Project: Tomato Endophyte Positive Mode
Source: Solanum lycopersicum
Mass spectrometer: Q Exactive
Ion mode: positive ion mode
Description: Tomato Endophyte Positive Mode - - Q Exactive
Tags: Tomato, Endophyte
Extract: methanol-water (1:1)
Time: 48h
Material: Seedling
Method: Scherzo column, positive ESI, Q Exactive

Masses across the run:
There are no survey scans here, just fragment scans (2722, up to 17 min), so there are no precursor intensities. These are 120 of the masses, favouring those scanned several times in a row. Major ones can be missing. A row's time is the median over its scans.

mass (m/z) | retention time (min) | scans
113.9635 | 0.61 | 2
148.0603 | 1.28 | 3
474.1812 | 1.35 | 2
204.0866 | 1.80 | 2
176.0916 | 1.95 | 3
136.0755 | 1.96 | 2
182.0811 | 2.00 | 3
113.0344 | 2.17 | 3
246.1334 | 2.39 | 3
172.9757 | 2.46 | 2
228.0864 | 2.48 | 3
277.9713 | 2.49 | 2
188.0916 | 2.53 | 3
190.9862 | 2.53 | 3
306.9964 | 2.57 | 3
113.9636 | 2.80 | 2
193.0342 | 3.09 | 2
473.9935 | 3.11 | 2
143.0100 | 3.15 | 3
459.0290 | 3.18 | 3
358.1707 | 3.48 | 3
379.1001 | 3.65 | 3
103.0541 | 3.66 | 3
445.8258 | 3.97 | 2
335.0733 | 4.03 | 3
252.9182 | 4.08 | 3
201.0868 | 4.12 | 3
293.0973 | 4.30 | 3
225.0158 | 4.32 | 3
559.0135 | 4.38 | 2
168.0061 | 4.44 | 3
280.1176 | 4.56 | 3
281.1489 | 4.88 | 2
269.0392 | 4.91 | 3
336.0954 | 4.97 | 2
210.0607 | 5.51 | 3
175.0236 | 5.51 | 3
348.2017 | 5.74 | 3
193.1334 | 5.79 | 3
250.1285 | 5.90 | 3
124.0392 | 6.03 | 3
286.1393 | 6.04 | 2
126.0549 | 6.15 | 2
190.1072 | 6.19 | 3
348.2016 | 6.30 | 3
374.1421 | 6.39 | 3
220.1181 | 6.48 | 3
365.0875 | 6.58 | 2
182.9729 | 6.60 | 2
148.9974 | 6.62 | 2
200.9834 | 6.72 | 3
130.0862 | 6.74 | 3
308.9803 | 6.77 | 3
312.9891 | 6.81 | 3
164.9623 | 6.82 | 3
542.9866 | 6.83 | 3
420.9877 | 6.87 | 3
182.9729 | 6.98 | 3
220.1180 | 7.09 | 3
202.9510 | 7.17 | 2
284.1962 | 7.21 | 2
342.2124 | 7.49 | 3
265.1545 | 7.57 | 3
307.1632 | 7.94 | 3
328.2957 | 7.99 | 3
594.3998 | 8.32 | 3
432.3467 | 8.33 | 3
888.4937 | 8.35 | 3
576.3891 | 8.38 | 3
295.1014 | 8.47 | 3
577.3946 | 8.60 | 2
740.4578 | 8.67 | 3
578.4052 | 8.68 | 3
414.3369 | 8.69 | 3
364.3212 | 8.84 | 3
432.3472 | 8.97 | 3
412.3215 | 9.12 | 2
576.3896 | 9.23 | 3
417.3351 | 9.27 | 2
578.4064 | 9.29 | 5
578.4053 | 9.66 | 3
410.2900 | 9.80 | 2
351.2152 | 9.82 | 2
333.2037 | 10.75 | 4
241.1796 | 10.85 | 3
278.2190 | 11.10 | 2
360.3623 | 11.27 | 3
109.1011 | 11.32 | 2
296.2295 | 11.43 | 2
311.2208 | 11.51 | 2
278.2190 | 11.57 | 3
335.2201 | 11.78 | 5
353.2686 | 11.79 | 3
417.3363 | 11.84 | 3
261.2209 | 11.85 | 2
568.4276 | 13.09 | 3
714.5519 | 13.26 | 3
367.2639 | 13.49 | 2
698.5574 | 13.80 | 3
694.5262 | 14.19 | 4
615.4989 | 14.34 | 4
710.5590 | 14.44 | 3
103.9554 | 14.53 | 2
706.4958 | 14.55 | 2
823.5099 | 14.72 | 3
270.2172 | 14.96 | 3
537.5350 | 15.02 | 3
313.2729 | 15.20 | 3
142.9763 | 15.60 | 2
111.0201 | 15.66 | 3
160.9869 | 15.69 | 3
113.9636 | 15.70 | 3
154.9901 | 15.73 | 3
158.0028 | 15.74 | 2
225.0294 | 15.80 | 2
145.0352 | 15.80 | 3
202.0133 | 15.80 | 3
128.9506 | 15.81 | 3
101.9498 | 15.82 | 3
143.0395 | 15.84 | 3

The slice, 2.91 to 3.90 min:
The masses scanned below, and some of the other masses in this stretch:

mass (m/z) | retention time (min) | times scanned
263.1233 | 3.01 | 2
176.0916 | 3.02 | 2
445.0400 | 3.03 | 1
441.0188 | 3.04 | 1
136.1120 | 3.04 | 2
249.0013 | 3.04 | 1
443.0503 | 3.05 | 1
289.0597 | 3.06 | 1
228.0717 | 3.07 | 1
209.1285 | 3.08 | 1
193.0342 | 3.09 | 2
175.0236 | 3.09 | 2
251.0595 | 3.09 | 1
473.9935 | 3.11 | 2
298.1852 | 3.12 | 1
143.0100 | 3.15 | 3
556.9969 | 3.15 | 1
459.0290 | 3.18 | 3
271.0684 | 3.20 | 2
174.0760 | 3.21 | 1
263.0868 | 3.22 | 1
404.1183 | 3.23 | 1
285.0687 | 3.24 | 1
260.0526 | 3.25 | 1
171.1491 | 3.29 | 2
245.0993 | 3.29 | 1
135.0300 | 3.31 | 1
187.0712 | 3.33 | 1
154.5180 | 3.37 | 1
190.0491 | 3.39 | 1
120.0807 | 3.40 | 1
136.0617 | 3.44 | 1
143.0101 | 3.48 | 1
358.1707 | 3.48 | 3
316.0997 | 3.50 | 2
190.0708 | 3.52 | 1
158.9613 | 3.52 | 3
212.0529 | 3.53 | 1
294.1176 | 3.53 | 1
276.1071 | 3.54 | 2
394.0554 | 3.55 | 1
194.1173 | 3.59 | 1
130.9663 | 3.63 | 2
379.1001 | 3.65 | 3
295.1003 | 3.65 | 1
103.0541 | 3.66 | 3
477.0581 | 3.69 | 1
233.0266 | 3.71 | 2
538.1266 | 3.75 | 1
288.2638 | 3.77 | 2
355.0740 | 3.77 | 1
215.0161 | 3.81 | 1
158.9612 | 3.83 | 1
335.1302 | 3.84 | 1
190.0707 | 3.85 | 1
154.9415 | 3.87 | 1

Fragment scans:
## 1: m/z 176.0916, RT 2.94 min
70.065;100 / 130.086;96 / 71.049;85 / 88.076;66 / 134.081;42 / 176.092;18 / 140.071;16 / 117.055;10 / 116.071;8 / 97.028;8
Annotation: C7H14NO4+; most likely C7H13NO4 as [M+H]+. No structure assigned.
Peak formulas, by exact mass:
  176.092 = precursor
  140.071 = C7H10NO2+ (loss of 2 H2O)
  134.081 = C5H12NO3+ (loss of C2H2O)
  130.086 = C6H12NO2+ (loss of CH2O2)
  117.055 = C5H9O3+ (loss of C2H5NO)
  116.071 = C5H10NO2+ (loss of C2H4O2)
  97.028 = C5H5O2+
  88.076 = C4H10NO+ (loss of C3H4O3)
  71.049 = C4H7O+ (loss of C3H7NO3)
  70.065 = C4H8N+ (loss of C3H6O4)
Chance of each structure for C7H13NO4 [M+H]+:
  5-acetamido-2-hydroxypentanoic acid, CC(=O)NCCCC(O)C(=O)O (0.11)
  2-acetamido-5-hydroxypentanoic acid, CC(=O)NC(CCCO)C(=O)O (in silico) (0.07)
  other (0.82)

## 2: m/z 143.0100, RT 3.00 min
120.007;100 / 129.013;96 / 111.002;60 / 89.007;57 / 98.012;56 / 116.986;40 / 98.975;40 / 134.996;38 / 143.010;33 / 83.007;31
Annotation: Unknown.

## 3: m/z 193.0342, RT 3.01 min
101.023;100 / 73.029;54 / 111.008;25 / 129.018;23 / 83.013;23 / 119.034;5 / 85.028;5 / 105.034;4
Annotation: C6H9O7+; most likely C6H8O7 as [M+H]+. No structure assigned.
Peak formulas, by exact mass:
  129.018 = C5H5O4+ (loss of CH2O2 + H2O)
  119.034 = C4H7O4+ (loss of C2H2O3)
  111.008 = C5H3O3+
  101.023 = C4H5O3+ (loss of C2H4O4)
  85.028 = C4H5O2+ (loss of C2H4O5)
  83.013 = C4H3O2+ (loss of C2H6O5)
  73.029 = C3H5O2+ (loss of C3H4O5)
Chance of each structure for C6H8O7 [M+H]+:
  Glucaro-1,4-lactone, O=C1OC(C(O)C(=O)O)C(O)C1O (0.30)
  3-hydroxypropane-1,1,3-tricarboxylic acid, O=C(O)C(O)CC(C(=O)O)C(=O)O (0.06)
  Isocitric acid, O=C(O)CC(C(=O)O)C(O)C(=O)O (0.05)
  galactaro-1,5-lactone, O=C1OC(C(=O)O)C(O)C(O)C1O (0.05)
  other (0.54)

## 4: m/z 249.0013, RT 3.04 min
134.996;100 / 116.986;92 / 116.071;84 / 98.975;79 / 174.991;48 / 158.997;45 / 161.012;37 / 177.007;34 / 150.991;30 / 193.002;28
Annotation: Unassigned.

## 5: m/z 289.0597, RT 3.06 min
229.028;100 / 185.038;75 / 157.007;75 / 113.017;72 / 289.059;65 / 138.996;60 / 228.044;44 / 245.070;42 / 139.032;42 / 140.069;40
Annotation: C9H13N4O5S+; most likely C9H12N4O5S as [M+H]+. No structure assigned.
Peak formulas, by exact mass:
  289.059 = precursor
  245.070 = C8H13N4O3S+ (loss of CO2)
  229.028 = C8H9N2O4S+ (loss of CH4N2O)
  228.044 = C8H10N3O3S+ (loss of CH3NO2)
  185.038 = C7H9N2O2S+ (loss of C2H4N2O3)
  157.007 = C5H5N2O2S+ (loss of C4H8N2O3)
  140.069 = C5H8N4O+•
  139.032 = C6H7N2S+ (loss of C3H6N2O5)
  138.996 = C5H3N2OS+ (loss of C4H10N2O4)
  113.017 = C4H5N2S+ (loss of C5H8N2O5)

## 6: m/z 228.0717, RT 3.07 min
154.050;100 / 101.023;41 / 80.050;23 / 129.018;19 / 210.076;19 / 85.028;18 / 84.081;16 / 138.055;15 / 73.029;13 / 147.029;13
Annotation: Composition C6H14NO8+; not identified further. This scan alone may not settle the call.

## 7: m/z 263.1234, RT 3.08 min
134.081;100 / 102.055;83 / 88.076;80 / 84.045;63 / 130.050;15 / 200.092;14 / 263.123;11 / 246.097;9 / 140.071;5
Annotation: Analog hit: gamma-Glutamylleucine | CC(C)CC(NC(=O)CCC(N)C(=O)O)C(=O)O | [M+H]+ | delta +1.9793 | +O -CH2. 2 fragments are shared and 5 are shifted. Ion C10H19N2O6+, neutral C10H18N2O6. The link is tentative.
Peak formulas, by exact mass:
  263.123 = precursor
  246.097 = C10H16NO6+ (loss of NH3)
  200.092 = C9H14NO4+ (loss of CH5NO2)
  134.081 = C5H12NO3+ (loss of C5H7NO3)
  130.050 = C5H8NO3+ (loss of C5H11NO3)
  102.055 = C4H8NO2+ (loss of C6H11NO4)
  88.076 = C4H10NO+ (loss of C6H9NO5)
  84.045 = C4H6NO+ (loss of C6H13NO5)

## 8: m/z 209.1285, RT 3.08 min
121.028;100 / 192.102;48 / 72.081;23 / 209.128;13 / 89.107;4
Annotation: Composition C11H17N2O2+; not identified further.
Peak formulas, by exact mass:
  209.128 = precursor
  192.102 = C11H14NO2+ (loss of NH3)
  121.028 = C7H5O2+ (loss of C4H12N2)
  89.107 = C4H13N2+ (loss of C7H4O2)
  72.081 = C4H10N+ (loss of C7H7NO2)

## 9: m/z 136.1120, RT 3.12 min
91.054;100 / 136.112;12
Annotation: Composition C9H14N+; not identified further.
Peak formulas, by exact mass:
  136.112 = precursor
  91.054 = C7H7+ (loss of C2H7N)

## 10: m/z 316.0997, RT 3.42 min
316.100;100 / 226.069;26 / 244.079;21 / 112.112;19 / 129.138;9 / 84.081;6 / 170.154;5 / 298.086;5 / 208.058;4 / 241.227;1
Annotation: Likely N-Acetylmuramic Acid, CC(=O)NC1C(O)OC(CO)C(O)C1OC(C)C(=O)O (C11H19NO8, [M+Na]+).
Peak formulas, by exact mass:
  316.100 = precursor
  244.079 = C8H15NNaO6+ (loss of C3H4O2)
  226.069 = C8H13NNaO5+ (loss of C3H6O3)
  208.058 = C8H11NNaO4+ (loss of C3H8O4)
  112.112 = C7H14N+
  84.081 = C5H10N+
Chance of each structure for C11H19NO8 [M+Na]+:
  N-Acetylmuramic Acid, CC(=O)NC1C(O)OC(CO)C(O)C1OC(C)C(=O)O (0.88)
  other (0.12)

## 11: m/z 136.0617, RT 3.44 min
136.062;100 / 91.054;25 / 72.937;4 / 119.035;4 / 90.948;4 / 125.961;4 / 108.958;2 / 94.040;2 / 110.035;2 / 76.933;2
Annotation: Tentative composition C5H6N5+. This scan alone may not settle the call.

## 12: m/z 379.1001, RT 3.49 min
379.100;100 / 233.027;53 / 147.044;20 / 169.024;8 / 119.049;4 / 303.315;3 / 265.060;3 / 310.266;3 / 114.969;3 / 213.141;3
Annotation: Composition C13H24KO10+; not identified further. Another ion of the same compound would help confirm this.

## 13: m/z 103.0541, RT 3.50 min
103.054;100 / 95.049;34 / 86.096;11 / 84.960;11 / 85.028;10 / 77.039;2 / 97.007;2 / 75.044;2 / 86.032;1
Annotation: Fragments with one fitting formula: 77.039 C6H5+.

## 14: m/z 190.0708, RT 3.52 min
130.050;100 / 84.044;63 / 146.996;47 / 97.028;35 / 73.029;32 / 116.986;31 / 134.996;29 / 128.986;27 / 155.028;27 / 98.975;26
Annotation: [M+H]+ of C7H11NO5; best candidate, uncertain: N-acetyl-dl-glutamic acid, CC(=O)NC(CCC(=O)O)C(=O)O. Some main peaks are unassigned, so the spectrum may be mixed.

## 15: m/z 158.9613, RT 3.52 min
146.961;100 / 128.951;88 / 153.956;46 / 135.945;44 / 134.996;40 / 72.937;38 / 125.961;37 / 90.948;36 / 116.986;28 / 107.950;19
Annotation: Likely salt cluster ion.

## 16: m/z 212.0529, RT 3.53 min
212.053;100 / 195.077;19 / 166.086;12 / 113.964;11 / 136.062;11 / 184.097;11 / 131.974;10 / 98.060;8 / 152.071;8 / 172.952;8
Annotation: Elutes with scan 14, and together they fit one molecule, C7H11NO5, as [M+H]+ there and [M+Na]+ here. So this ion is probably C7H11NNaO5+.

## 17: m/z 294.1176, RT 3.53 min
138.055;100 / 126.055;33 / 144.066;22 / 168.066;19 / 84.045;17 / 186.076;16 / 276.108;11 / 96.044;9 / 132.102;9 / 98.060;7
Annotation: Elutes with scan 10, and together they fit one molecule, C11H19NO8, as [M+Na]+ there and [M+H]+ here. N-Acetylmuramic Acid, C11H19NO8, [M+H]+, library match (level 2). SMILES CC(O)=NC1C(O)OC(CO)C(O)C1OC(C)C(=O)O.
Peak formulas, by exact mass:
  276.108 = C11H18NO7+ (loss of H2O)
  186.076 = C8H12NO4+ (loss of C3H8O4)
  168.066 = C8H10NO3+
  144.066 = C6H10NO3+ (loss of C5H10O5)
  138.055 = C7H8NO2+
  126.055 = C6H8NO2+ (loss of C5H12O6)
  98.060 = C5H8NO+ (loss of C6H12O7)
  96.044 = C5H6NO+ (loss of C6H14O7)
  84.045 = C4H6NO+

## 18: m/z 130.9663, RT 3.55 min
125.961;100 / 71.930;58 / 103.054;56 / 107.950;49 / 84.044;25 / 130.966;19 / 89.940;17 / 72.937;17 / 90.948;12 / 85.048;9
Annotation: Likely inorganic or metal-containing ion.

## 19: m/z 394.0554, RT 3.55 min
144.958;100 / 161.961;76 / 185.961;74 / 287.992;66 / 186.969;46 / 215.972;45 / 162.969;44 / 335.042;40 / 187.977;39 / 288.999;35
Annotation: Likely inorganic or metal-containing ion.

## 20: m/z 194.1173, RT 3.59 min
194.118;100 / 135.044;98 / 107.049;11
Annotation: [M]+ of C11H16NO2; a weak lead is (4-carboxyphenyl)methyl-trimethylazanium, C[N+](C)(C)Cc1ccc(C(=O)O)cc1 or something close to it.
Peak formulas, by exact mass:
  194.118 = precursor
  135.044 = C8H7O2+ (loss of C3H9N)
  107.049 = C7H7O+ (loss of C4H9NO)
Chance of each structure for C11H16NO2 [M]+:
  (4-carboxyphenyl)methyl-trimethylazanium, C[N+](C)(C)Cc1ccc(C(=O)O)cc1 (0.34)
  (3-carboxyphenyl)methyl-trimethylazanium, C[N+](C)(C)Cc1cccc(C(=O)O)c1 (0.06)
  other (0.60)

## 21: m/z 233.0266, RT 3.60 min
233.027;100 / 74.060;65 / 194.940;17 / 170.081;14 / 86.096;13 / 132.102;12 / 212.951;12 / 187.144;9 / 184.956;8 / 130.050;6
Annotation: No confident match or formula.

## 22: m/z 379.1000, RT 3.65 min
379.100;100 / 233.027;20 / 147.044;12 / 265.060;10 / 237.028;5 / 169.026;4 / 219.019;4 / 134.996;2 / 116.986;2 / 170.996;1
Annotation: Composition C13H24KO10+; not identified further. Another ion of the same compound would help confirm this.

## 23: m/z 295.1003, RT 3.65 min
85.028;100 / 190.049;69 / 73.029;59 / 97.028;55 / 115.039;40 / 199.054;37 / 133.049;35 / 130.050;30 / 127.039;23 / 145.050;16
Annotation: Fragments with one fitting formula: 145.050 C6H9O4+, 130.050 C5H8NO3+, 127.039 C6H7O3+, 115.039 C5H7O3+, 97.028 C5H5O2+, 85.028 C4H5O2+, 73.029 C3H5O2+.

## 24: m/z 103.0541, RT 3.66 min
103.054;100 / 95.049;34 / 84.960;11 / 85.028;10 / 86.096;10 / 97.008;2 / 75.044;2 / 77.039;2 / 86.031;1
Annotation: Fragments with one fitting formula: 77.039 C6H5+.

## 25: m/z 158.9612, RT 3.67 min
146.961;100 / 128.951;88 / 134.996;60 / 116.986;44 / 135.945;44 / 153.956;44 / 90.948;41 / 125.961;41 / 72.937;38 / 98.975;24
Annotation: Likely inorganic or metal-containing ion.

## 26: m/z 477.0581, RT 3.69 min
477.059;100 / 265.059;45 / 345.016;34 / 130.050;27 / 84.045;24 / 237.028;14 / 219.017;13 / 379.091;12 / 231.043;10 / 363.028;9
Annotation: Neutral losses: C5H8O4 to 345.016. Fragments with one fitting formula: 130.050 C5H8NO3+, 84.045 C4H6NO+. Often a marker: 84.045 (glutamate or glutamine fragment); isomers are possible.

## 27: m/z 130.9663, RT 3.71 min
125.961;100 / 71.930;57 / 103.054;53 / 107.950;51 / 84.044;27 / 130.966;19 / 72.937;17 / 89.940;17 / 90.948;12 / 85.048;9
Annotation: Likely inorganic or metal-containing ion.

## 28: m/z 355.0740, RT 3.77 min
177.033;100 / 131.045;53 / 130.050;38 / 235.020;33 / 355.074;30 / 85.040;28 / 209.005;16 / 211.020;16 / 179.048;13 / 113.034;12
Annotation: Likely Cys-Gly disulfide, NC(CSSCC(N)C(=O)NCC(=O)O)C(=O)NCC(=O)O or a close isomer (C10H18N4O6S2, [M+H]+). Likely class: Carboxylic acids and derivatives.
Peak formulas, by exact mass:
  355.074 = precursor
  235.020 = C7H11N2O3S2+ (loss of C3H8N2O3)
  211.020 = C5H11N2O3S2+ (loss of C5H8N2O3)
  209.005 = C5H9N2O3S2+ (loss of C5H10N2O3)
  179.048 = C5H11N2O3S+ (loss of C5H8N2O3S)
  177.033 = C5H9N2O3S+ (loss of C5H10N2O3S)
  131.045 = C4H7N2O3+
  130.050 = C5H8NO3+
  113.034 = C4H5N2O2+
  85.040 = C3H5N2O+

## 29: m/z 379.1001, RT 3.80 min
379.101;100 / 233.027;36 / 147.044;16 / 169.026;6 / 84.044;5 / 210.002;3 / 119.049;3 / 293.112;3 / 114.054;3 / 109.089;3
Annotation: Tentative composition C13H24KO10+. Another ion of the same compound would help confirm this.

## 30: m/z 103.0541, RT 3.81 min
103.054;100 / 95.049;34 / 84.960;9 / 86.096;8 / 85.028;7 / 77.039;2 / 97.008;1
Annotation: Fragments with one fitting formula: 77.039 C6H5+.

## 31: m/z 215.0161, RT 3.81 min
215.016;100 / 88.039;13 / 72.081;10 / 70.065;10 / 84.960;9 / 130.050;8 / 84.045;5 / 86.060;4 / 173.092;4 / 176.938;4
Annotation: Likely inorganic or metal-containing ion. This scan alone may not settle the call.

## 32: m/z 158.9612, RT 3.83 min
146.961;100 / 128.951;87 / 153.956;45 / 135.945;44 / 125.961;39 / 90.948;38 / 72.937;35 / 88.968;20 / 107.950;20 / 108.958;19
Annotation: Likely inorganic or metal-containing ion.

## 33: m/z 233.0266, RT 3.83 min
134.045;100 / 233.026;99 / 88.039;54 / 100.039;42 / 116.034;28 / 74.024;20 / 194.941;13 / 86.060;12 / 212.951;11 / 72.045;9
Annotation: Composition C6H10NaO8+; not identified further. This scan alone may not settle the call. Some main peaks are unassigned, so the spectrum may be mixed.

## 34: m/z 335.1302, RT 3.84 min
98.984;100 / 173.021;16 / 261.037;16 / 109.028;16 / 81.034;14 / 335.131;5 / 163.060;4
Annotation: Fragments with one fitting formula: 109.028 C6H5O2+, 81.034 C5H5O+.

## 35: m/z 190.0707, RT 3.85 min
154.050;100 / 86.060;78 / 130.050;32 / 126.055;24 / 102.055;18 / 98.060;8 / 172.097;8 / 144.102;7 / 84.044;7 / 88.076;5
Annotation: C7H12NO5+; most likely C7H11NO5 as [M+H]+. No structure assigned.
Peak formulas, by exact mass:
  154.050 = C7H8NO3+ (loss of 2 H2O)
  130.050 = C5H8NO3+ (loss of C2H4O2)
  126.055 = C6H8NO2+ (loss of CH2O2 + H2O)
  102.055 = C4H8NO2+ (loss of C3H4O3)
  98.060 = C5H8NO+ (loss of C2H4O4)
  88.076 = C4H10NO+ (loss of C3H2O4)
  86.060 = C4H8NO+ (loss of C3H4O4)
  84.044 = C4H6NO+ (loss of C3H6O4)
Chance of each structure for C7H11NO5 [M+H]+:
  4-[(2-carboxyacetyl)amino]butanoic acid, O=C(O)CCCNC(=O)CC(=O)O (in silico) (0.16)
  O=C(O)CCCNC(=O)C(=O)CO (in silico) (0.03)
  other (0.81)

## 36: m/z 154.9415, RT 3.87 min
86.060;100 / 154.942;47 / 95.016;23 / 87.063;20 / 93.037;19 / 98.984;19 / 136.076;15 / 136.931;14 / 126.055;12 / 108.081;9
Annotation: Neutral losses: H2O to 136.931.

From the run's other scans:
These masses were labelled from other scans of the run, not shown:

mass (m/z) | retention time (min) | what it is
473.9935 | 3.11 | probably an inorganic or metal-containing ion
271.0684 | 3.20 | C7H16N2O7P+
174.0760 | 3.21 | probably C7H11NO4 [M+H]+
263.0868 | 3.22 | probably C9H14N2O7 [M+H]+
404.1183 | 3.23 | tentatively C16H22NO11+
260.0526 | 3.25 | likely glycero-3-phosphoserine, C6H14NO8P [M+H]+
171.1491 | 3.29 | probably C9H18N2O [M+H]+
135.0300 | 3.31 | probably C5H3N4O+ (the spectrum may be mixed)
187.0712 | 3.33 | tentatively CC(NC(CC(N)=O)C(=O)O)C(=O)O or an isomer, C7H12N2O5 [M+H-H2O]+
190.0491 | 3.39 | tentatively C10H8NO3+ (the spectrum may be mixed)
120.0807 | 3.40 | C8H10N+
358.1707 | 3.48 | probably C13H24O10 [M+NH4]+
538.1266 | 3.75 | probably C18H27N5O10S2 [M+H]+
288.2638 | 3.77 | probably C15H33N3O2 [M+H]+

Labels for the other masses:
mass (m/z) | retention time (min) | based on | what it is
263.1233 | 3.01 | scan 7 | probably C10H18N2O6 [M+H]+
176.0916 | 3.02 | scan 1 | probably C7H13NO4 [M+H]+
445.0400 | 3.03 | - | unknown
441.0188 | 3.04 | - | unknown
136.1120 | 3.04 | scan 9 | C9H14N+
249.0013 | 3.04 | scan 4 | unknown
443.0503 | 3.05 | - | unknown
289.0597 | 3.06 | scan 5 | probably C9H12N4O5S [M+H]+
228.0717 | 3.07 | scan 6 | probably C6H14NO8+
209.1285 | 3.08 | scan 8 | C11H17N2O2+
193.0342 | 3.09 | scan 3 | probably C6H8O7 [M+H]+
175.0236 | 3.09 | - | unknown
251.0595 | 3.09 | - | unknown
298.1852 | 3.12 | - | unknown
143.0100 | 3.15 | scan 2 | unknown
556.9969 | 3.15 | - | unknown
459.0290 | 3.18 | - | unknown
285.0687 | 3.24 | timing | probably [M+Na]+ of the molecule that gives 263.0868 (C9H14N2O7)
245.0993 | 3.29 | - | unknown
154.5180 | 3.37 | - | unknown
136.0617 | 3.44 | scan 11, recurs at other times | tentatively C5H6N5+ (perhaps background, or a peak's tail)
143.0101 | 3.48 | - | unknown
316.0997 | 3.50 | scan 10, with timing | probably [M+Na]+ of the molecule that gives 294.1176 (putatively N-Acetylmuramic Acid)
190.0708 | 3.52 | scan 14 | tentatively N-acetyl-dl-glutamic acid, C7H11NO5 [M+H]+ (the spectrum may be mixed)
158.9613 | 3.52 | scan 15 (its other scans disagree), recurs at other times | probably a salt cluster ion (perhaps background, or a peak's tail)
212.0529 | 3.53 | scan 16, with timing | probably [M+Na]+ of the molecule that gives 190.0708 (tentatively N-acetyl-dl-glutamic acid)
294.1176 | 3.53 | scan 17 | putatively N-Acetylmuramic Acid, C11H19NO8 [M+H]+
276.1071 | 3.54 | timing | probably [M+H-H2O]+ of the molecule that gives 294.1176 (putatively N-Acetylmuramic Acid)
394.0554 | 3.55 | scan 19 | probably an inorganic or metal-containing ion
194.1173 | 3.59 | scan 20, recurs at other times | tentatively (4-carboxyphenyl)methyl-trimethylazanium or an isomer, C11H16NO2 [M]+, usually a lab contaminant (perhaps background, or a peak's tail)
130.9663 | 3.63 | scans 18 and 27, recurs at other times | probably an inorganic or metal-containing ion (perhaps background, or a peak's tail)
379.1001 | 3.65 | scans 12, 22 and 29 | probably C13H24KO10+
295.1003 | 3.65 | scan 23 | unknown
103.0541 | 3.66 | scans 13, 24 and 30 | unknown
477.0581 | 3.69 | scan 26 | unknown
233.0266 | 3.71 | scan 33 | probably C6H10NaO8+ (the spectrum may be mixed)
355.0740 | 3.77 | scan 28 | likely Cys-Gly disulfide or an isomer, C10H18N4O6S2 [M+H]+
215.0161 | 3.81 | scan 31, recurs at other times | probably an inorganic or metal-containing ion (perhaps background, or a peak's tail)
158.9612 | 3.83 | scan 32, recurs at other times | probably an inorganic or metal-containing ion (perhaps background, or a peak's tail)
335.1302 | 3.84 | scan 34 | unknown
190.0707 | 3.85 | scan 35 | probably C7H11NO5 [M+H]+
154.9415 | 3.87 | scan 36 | unknown

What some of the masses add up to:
- At 3.22 min, 2 masses probably come from one molecule, C9H14N2O7: 263.0868 [M+H]+ and 285.0687 [M+Na]+.
- At 3.52 min, 2 masses probably come from one molecule, tentatively N-acetyl-dl-glutamic acid (C7H11NO5): 190.0708 [M+H]+ and 212.0529 [M+Na]+.
- At 3.53 min, 3 masses probably come from one molecule, putatively N-Acetylmuramic Acid (C11H19NO8): 294.1176 [M+H]+, 316.0997 [M+Na]+ and 276.1071 [M+H-H2O]+.